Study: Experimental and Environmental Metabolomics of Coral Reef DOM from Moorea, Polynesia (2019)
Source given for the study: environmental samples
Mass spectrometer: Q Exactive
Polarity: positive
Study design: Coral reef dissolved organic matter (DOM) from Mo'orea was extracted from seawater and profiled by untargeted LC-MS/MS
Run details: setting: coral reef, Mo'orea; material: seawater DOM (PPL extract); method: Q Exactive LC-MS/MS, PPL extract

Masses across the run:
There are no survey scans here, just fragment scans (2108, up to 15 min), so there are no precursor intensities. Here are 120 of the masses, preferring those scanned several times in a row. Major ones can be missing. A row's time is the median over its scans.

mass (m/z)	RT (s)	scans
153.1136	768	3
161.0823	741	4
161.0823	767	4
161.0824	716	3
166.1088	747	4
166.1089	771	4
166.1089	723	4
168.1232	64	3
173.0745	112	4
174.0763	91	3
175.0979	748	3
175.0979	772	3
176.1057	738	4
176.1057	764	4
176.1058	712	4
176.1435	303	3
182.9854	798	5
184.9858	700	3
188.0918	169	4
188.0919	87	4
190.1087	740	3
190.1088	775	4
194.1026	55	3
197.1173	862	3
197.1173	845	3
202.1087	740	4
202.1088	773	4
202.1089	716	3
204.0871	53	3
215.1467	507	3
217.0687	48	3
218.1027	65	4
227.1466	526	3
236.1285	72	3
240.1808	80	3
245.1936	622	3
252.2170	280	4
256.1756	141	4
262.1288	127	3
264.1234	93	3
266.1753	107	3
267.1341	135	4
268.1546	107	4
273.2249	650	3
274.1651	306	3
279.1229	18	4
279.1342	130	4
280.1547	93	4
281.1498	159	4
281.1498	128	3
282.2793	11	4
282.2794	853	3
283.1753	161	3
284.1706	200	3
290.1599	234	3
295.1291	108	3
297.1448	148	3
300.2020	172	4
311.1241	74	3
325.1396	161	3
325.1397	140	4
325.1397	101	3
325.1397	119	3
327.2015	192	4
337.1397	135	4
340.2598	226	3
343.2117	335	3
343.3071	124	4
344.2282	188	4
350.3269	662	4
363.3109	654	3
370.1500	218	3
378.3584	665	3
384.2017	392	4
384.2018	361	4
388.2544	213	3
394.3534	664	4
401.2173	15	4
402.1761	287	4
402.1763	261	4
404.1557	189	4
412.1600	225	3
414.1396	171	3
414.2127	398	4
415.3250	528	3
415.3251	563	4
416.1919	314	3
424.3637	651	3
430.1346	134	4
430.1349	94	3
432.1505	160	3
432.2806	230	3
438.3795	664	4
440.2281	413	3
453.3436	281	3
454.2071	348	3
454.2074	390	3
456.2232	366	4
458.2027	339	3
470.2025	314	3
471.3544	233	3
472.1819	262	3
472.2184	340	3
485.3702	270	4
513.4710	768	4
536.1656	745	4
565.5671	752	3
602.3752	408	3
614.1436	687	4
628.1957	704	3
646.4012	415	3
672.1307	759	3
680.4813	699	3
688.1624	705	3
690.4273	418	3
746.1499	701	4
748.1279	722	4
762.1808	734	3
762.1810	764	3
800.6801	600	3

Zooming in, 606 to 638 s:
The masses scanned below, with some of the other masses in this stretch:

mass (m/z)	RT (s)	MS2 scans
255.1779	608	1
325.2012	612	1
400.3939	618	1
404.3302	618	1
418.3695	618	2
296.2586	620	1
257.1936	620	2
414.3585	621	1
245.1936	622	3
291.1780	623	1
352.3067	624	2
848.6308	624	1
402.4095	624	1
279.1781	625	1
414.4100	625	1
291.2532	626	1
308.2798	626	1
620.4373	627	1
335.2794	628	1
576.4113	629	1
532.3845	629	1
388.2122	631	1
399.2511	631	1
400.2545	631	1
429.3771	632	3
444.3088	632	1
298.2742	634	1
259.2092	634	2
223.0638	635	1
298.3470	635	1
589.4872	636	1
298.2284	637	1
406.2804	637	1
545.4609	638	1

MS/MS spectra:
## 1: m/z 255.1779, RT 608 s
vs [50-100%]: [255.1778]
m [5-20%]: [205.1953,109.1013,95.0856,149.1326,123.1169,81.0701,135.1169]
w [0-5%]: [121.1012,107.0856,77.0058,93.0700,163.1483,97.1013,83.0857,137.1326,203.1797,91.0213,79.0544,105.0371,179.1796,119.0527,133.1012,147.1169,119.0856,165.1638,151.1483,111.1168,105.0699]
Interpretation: Ion formula probably C15H27OS+.
Assigned peaks: 77.0058 C2H5OS+ | 79.0544 C6H7+ | 81.0701 C6H9+ | 83.0857 C6H11+ | 91.0213 C3H7OS+ | 93.0700 C7H9+ | 95.0856 C7H11+ | 97.1013 C7H13+ | 105.0371 C4H9OS+ | 105.0699 C8H9+ | 107.0856 C8H11+ | 109.1013 C8H13+ | 111.1168 C8H15+ | 119.0527 C5H11OS+ | 119.0856 C9H11+ | 121.1012 C9H13+ | 123.1169 C9H15+ | 133.1012 C10H13+ | 135.1169 C10H15+ | 137.1326 C10H17+ | 147.1169 C11H15+ | 149.1326 C11H17+ | 151.1483 C11H19+ | 163.1483 C12H19+ | 165.1638 C12H21+ | 179.1796 C13H23+ | 203.1797 C15H23+ | 205.1953 C15H25+ | 255.1778 precursor

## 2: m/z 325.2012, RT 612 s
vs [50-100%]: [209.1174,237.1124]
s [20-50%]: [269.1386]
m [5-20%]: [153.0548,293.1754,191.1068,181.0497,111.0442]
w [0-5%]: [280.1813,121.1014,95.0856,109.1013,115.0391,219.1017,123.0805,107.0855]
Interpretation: Likely formula C18H28O5 ([M+H]+, ion C18H29O5+).
Assigned peaks: 111.0442 C6H7O2+ | 153.0548 C8H9O3+ | 181.0497 C9H9O4+ | 191.1068 C12H15O2+ | 209.1174 C12H17O3+ | 237.1124 C13H17O4+ | 269.1386 C14H21O5+ | 293.1754 C17H25O4+

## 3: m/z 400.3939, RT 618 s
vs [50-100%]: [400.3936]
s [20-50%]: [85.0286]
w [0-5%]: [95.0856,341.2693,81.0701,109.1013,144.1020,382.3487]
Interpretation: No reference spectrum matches. No confident formula. Low-mass fragments fit 95.0856 C7H11+, 85.0286 C4H5O2+.

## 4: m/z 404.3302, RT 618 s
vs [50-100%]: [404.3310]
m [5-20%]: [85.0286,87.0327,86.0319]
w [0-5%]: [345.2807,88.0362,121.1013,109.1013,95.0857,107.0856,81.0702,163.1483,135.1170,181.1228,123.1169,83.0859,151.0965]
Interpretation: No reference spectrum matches. No confident formula. Low-mass fragments fit 163.1483 C12H19+, 121.1013 C9H13+, 109.1013 C8H13+, 107.0856 C8H11+, 95.0857 C7H11+, 85.0286 C4H5O2+, 81.0702 C6H9+.

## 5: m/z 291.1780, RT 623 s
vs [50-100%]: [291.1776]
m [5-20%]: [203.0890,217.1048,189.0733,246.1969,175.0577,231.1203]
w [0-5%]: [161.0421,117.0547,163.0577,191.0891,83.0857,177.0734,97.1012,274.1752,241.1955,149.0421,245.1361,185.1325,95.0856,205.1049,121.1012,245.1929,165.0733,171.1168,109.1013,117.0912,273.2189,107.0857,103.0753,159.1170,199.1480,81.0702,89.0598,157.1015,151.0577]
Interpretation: Ion formula probably C18H27OS+.
Assigned peaks: 81.0702 C6H9+ | 83.0857 C6H11+ | 95.0856 C7H11+ | 97.1012 C7H13+ | 107.0857 C8H11+ | 109.1013 C8H13+ | 121.1012 C9H13+ | 149.0421 C9H9S+ | 151.0577 C9H11S+ | 157.1015 C12H13+ | 159.1170 C12H15+ | 161.0421 C10H9S+ | 163.0577 C10H11S+ | 165.0733 C10H13S+ | 171.1168 C13H15+ | 175.0577 C11H11S+ | 177.0734 C11H13S+ | 185.1325 C14H17+ | 189.0733 C12H13S+ | 191.0891 C12H15S+ | 199.1480 C15H19+ | 203.0890 C13H15S+ | 205.1049 C13H17S+ | 217.1048 C14H17S+ | 231.1203 C15H19S+ | 241.1955 C18H25+ | 245.1361 C16H21S+ | 274.1752 C18H26S+• | 291.1776 precursor

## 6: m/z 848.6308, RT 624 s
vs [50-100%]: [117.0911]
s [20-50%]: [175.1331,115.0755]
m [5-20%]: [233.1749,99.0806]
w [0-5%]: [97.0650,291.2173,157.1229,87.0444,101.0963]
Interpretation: Likely CC(O)COC(C)COC(C)COC(C)COC(C)COC(C)COC(C)COC(C)COC(C)COC(C)COC(C)COC(C)COC(C)COC(C)CO (C42H86O15, [M+NH4]+). Class: Organooxygen compounds.
Assigned peaks: 97.0650 C6H9O+ | 99.0806 C6H11O+ | 115.0755 C6H11O2+ | 117.0911 C6H13O2+ | 175.1331 C9H19O3+ | 233.1749 C12H25O4+
Ranked candidates for C42H86O15 [M+NH4]+: CC(O)COC(C)COC(C)COC(C)COC(C)COC(C)COC(C)COC(C)COC(C)COC(C)COC(C)COC(C)COC(C)COC(C)CO: 0.78 | something else: 0.22

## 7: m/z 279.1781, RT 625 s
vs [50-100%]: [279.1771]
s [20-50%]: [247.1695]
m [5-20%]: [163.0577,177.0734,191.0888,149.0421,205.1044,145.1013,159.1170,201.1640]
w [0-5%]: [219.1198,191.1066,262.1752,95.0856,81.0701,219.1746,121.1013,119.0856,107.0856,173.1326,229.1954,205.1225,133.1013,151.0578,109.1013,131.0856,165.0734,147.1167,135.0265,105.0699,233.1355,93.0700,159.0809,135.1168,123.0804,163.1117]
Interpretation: Ion formula probably C17H27OS+.
Assigned peaks: 81.0701 C6H9+ | 93.0700 C7H9+ | 95.0856 C7H11+ | 105.0699 C8H9+ | 107.0856 C8H11+ | 109.1013 C8H13+ | 119.0856 C9H11+ | 121.1013 C9H13+ | 123.0804 C8H11O+ | 131.0856 C10H11+ | 133.1013 C10H13+ | 135.0265 C8H7S+ | 135.1168 C10H15+ | 145.1013 C11H13+ | 147.1167 C11H15+ | 149.0421 C9H9S+ | 151.0578 C9H11S+ | 159.0809 C11H11O+ | 159.1170 C12H15+ | 163.0577 C10H11S+ | 163.1117 C11H15O+ | 165.0734 C10H13S+ | 173.1326 C13H17+ | 177.0734 C11H13S+ | 191.0888 C12H15S+ | 201.1640 C15H21+ | 205.1044 C13H17S+ | 219.1198 C14H19S+ | 219.1746 C15H23O+ | 229.1954 C17H25+ | 233.1355 C15H21S+ | 262.1752 C17H26S+• | 279.1771 precursor

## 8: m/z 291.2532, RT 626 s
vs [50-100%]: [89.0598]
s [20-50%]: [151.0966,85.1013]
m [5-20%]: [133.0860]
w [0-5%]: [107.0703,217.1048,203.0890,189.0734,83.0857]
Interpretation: Tentatively 2-[2-(2-decoxyethoxy)ethoxy]ethanol, CCCCCCCCCCOCCOCCOCCO or a related isomer (C16H34O4, [M+H]+). Class: Organooxygen compounds.
Assigned peaks: 85.1013 C6H13+ | 107.0703 C4H11O3+ | 151.0966 C6H15O4+

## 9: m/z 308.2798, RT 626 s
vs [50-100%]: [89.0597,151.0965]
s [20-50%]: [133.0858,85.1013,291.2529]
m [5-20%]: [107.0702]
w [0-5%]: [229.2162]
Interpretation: Elutes with scan 8, and together they fit one molecule, C16H34O4, as [M+H]+ there and [M+NH4]+ here. Tentatively 2-[2-(2-decoxyethoxy)ethoxy]ethanol, CCCCCCCCCCOCCOCCOCCO or a related isomer (C16H34O4, [M+NH4]+). Class: Organooxygen compounds.
Assigned peaks: 85.1013 C6H13+ | 107.0702 C4H11O3+ | 151.0965 C6H15O4+ | 291.2529 C16H35O4+

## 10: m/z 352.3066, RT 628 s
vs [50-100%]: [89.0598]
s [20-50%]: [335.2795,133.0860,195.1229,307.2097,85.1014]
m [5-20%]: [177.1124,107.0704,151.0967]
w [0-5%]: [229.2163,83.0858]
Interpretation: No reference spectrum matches. No confident formula. Precursor loses NH3 to 335.2795. Low-mass fragments fit 133.0860 C6H13O3+, 107.0704 C4H11O3+, 89.0598 C4H9O2+, 85.1014 C6H13+.

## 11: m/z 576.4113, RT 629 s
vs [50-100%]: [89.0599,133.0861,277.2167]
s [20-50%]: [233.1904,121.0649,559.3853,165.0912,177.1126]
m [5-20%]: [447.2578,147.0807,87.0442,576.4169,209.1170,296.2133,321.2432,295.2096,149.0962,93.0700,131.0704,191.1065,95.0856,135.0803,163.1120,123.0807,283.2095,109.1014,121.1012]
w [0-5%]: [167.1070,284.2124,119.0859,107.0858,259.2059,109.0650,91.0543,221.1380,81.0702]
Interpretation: [M+NH4]+ of C30H54O9; best candidate, uncertain: Anapoe-X-114, CC(C)(C)CC(C)(C)c1ccc(OCCOCCOCCOCCOCCOCCOCCOCCO)cc1.
Assigned peaks: 81.0702 C6H9+ | 87.0442 C4H7O2+ | 89.0599 C4H9O2+ | 91.0543 C7H7+ | 93.0700 C7H9+ | 95.0856 C7H11+ | 107.0858 C8H11+ | 109.0650 C7H9O+ | 109.1014 C8H13+ | 119.0859 C9H11+ | 121.0649 C8H9O+ | 121.1012 C9H13+ | 123.0807 C8H11O+ | 131.0704 C6H11O3+ | 133.0861 C6H13O3+ | 135.0803 C9H11O+ | 147.0807 C10H11O+ | 149.0962 C10H13O+ | 163.1120 C11H15O+ | 165.0912 C10H13O2+ | 167.1070 C10H15O2+ | 177.1126 C8H17O4+ | 191.1065 C12H15O2+ | 209.1170 C12H17O3+ | 221.1380 C10H21O5+ | 233.1904 C16H25O+ | 259.2059 C18H27O+ | 277.2167 C18H29O2+ | 447.2578 C22H39O9+ | 559.3853 C30H55O9+ | 576.4169 precursor
Ranked candidates for C30H54O9 [M+NH4]+: Anapoe-X-114, CC(C)(C)CC(C)(C)c1ccc(OCCOCCOCCOCCOCCOCCOCCOCCO)cc1: 0.51 | CCCCCCCCc1ccc(OCCOCCOCCOCCOCCOCCOCCOCCO)cc1: 0.11 | something else: 0.38

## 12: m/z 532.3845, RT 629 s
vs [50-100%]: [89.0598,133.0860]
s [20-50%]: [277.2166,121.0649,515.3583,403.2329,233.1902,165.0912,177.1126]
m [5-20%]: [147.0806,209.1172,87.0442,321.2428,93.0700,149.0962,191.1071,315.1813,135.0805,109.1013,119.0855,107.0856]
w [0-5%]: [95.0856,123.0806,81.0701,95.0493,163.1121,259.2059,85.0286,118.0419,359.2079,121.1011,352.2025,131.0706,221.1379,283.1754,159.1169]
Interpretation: Likely CC(C)(C)CC(C)(C)c1ccc(OCCOCCOCCOCCOCCOCCOCCO)cc1 (C28H50O8, [M+NH4]+). Class: Benzene and substituted derivatives.
Assigned peaks: 81.0701 C6H9+ | 85.0286 C4H5O2+ | 87.0442 C4H7O2+ | 93.0700 C7H9+ | 95.0493 C6H7O+ | 95.0856 C7H11+ | 107.0856 C8H11+ | 109.1013 C8H13+ | 119.0855 C9H11+ | 121.0649 C8H9O+ | 121.1011 C9H13+ | 123.0806 C8H11O+ | 135.0805 C9H11O+ | 147.0806 C10H11O+ | 149.0962 C10H13O+ | 163.1121 C11H15O+ | 165.0912 C10H13O2+ | 191.1071 C12H15O2+ | 209.1172 C12H17O3+ | 233.1902 C16H25O+ from *CCOc1ccc(C(C)(C)CC(C)(C)C)cc1 | 259.2059 C18H27O+ | 277.2166 C18H29O2+ from *CCOCCOc1ccc(C(C)(C)CC(C)(C)C)cc1 | 315.1813 C16H27O6+ | 359.2079 C18H31O7+ | 403.2329 C20H35O8+ from *c1ccc(OCCOCCOCCOCCOCCOCCOCCO)cc1 | 515.3583 C28H51O8+
Ranked candidates for C28H50O8 [M+NH4]+: CC(C)(C)CC(C)(C)c1ccc(OCCOCCOCCOCCOCCOCCOCCO)cc1: 0.74 | something else: 0.26

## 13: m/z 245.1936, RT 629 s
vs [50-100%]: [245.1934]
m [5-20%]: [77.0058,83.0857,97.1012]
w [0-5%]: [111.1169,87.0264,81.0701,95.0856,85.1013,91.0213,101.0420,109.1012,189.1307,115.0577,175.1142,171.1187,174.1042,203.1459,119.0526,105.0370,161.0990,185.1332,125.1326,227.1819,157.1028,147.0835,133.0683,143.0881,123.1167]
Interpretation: Likely formula C14H28OS ([M+H]+, ion C14H29OS+).
Assigned peaks: 77.0058 C2H5OS+ | 81.0701 C6H9+ | 83.0857 C6H11+ | 85.1013 C6H13+ | 87.0264 C4H7S+ | 91.0213 C3H7OS+ | 95.0856 C7H11+ | 97.1012 C7H13+ | 101.0420 C5H9S+ | 105.0370 C4H9OS+ | 109.1012 C8H13+ | 111.1169 C8H15+ | 115.0577 C6H11S+ | 119.0526 C5H11OS+ | 125.1326 C9H17+ | 161.0990 C8H17OS+ | 189.1307 C10H21OS+ | 203.1459 C11H23OS+ | 245.1934 precursor

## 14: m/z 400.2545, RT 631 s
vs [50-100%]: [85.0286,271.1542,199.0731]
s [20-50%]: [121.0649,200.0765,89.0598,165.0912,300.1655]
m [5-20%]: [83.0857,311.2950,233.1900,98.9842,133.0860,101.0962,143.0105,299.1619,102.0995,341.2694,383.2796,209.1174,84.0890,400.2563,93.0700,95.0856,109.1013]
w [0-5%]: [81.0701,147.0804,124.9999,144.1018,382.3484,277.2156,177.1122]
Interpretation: Likely Tri(butoxyethyl)phosphate, CCCCOCCOP(=O)(OCCOCCCC)OCCOCCCC (C18H39O7P, [M+H]+). Class: Organic phosphoric acids and derivatives. What was isolated is the M+1 isotope of that ion.

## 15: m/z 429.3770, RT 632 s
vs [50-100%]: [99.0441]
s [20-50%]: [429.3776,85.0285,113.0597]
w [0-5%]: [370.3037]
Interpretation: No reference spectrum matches. Candidate ion formulas, none certain: C26H53O2S+ 0.56. The first would be C26H52O2S as [M+H]+. If C26H53O2S+: assigned product ions: 113.0597 C6H9O2+, 99.0441 C5H7O2+, 85.0285 C4H5O2+.

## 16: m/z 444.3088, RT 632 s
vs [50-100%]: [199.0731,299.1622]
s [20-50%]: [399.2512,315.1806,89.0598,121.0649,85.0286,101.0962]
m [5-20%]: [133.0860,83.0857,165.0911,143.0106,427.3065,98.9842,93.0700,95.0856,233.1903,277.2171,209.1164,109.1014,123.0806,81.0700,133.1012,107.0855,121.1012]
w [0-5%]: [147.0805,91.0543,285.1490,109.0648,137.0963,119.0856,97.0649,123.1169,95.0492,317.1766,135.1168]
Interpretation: Ion formula probably C20H47NO7P+. This scan alone may not settle the call.
Assigned peaks: 81.0700 C6H9+ | 83.0857 C6H11+ | 85.0286 C4H5O2+ | 89.0598 C4H9O2+ | 91.0543 C7H7+ | 93.0700 C7H9+ | 95.0856 C7H11+ | 97.0649 C6H9O+ | 98.9842 H4O4P+ | 101.0962 C6H13O+ | 107.0855 C8H11+ | 109.0648 C7H9O+ | 109.1014 C8H13+ | 119.0856 C9H11+ | 121.0649 C8H9O+ | 121.1012 C9H13+ | 123.0806 C8H11O+ | 123.1169 C9H15+ | 133.0860 C6H13O3+ | 133.1012 C10H13+ | 137.0963 C9H13O+ | 143.0106 C2H8O5P+ | 147.0805 C10H11O+ | 165.0911 C10H13O2+ | 199.0731 C6H16O5P+ | 233.1903 C16H25O+ | 277.2171 C18H29O2+ | 299.1622 C12H28O6P+ | 399.2512 C18H40O7P+

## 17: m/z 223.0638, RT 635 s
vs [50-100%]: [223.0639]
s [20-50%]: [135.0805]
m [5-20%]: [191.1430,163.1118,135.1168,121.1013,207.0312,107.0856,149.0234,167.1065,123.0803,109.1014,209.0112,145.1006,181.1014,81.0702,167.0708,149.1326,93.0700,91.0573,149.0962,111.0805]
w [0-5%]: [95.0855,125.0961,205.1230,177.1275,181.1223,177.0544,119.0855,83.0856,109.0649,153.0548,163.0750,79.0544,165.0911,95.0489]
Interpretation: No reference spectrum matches. No confident formula. Low-mass fragments fit 145.1006 C11H13+, 135.0805 C9H11O+, 125.0961 C8H13O+, 119.0855 C9H11+, 111.0805 C7H11O+, 109.0649 C7H9O+, 107.0856 C8H11+, 95.0855 C7H11+, 93.0700 C7H9+, 83.0856 C6H11+, 81.0702 C6H9+, 79.0544 C6H7+.

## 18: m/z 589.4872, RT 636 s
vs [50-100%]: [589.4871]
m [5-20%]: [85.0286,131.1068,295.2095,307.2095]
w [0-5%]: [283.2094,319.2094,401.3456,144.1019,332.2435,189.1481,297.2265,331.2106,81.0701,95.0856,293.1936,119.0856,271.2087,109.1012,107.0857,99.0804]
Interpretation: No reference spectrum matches. No confident formula. Low-mass fragments fit 144.1019 C7H14NO2+, 131.1068 C7H15O2+, 95.0856 C7H11+, 85.0286 C4H5O2+, 81.0701 C6H9+.

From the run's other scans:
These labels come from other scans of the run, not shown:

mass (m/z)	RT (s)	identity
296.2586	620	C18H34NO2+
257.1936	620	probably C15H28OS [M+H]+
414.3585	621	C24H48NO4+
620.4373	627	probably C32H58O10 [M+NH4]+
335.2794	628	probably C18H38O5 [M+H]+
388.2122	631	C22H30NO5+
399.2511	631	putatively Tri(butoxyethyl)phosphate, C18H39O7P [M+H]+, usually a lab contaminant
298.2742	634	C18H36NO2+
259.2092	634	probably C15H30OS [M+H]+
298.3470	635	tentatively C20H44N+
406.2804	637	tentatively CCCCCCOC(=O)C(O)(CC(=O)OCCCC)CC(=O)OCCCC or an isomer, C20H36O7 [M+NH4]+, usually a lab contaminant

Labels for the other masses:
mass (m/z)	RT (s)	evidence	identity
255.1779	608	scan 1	tentatively C15H27OS+
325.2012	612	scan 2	probably C18H28O5 [M+H]+
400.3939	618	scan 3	unknown
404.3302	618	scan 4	unknown
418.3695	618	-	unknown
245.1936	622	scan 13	probably C14H28OS [M+H]+
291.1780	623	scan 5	tentatively C18H27OS+
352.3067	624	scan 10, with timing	probably [M+NH4]+ of the molecule that gives 335.2794 (C18H38O5)
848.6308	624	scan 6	likely CC(O)COC(C)COC(C)COC(C)COC(C)COC(C)COC(C)COC(C)COC(C)COC(C)COC(C)COC(C)COC(C)COC(C)CO, C42H86O15 [M+NH4]+, usually a lab contaminant
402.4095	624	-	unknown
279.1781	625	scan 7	tentatively C17H27OS+
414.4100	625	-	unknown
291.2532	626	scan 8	tentatively 2-[2-(2-decoxyethoxy)ethoxy]ethanol or an isomer, C16H34O4 [M+H]+, usually a lab contaminant
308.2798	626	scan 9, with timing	probably [M+NH4]+ of the molecule that gives 291.2532 (tentatively 2-[2-(2-decoxyethoxy)ethoxy]ethanol or an isomer), usually a lab contaminant
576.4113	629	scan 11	tentatively Anapoe-X-114, C30H54O9 [M+NH4]+, usually a lab contaminant
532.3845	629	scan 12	likely CC(C)(C)CC(C)(C)c1ccc(OCCOCCOCCOCCOCCOCCOCCO)cc1, C28H50O8 [M+NH4]+, usually a lab contaminant
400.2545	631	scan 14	perhaps an isotope peak of C18H40O7P+
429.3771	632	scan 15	unknown
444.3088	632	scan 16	tentatively C20H47NO7P+
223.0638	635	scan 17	unknown
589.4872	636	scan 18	unknown
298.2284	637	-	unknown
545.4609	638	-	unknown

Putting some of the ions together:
- At 626 s, 2 masses probably come from one molecule, tentatively 2-[2-(2-decoxyethoxy)ethoxy]ethanol or an isomer (C16H34O4), usually a lab contaminant: 291.2532 [M+H]+ and 308.2798 [M+NH4]+.
- At 628 s, 2 masses probably come from one molecule, C18H38O5: 335.2794 [M+H]+ and 352.3067 [M+NH4]+.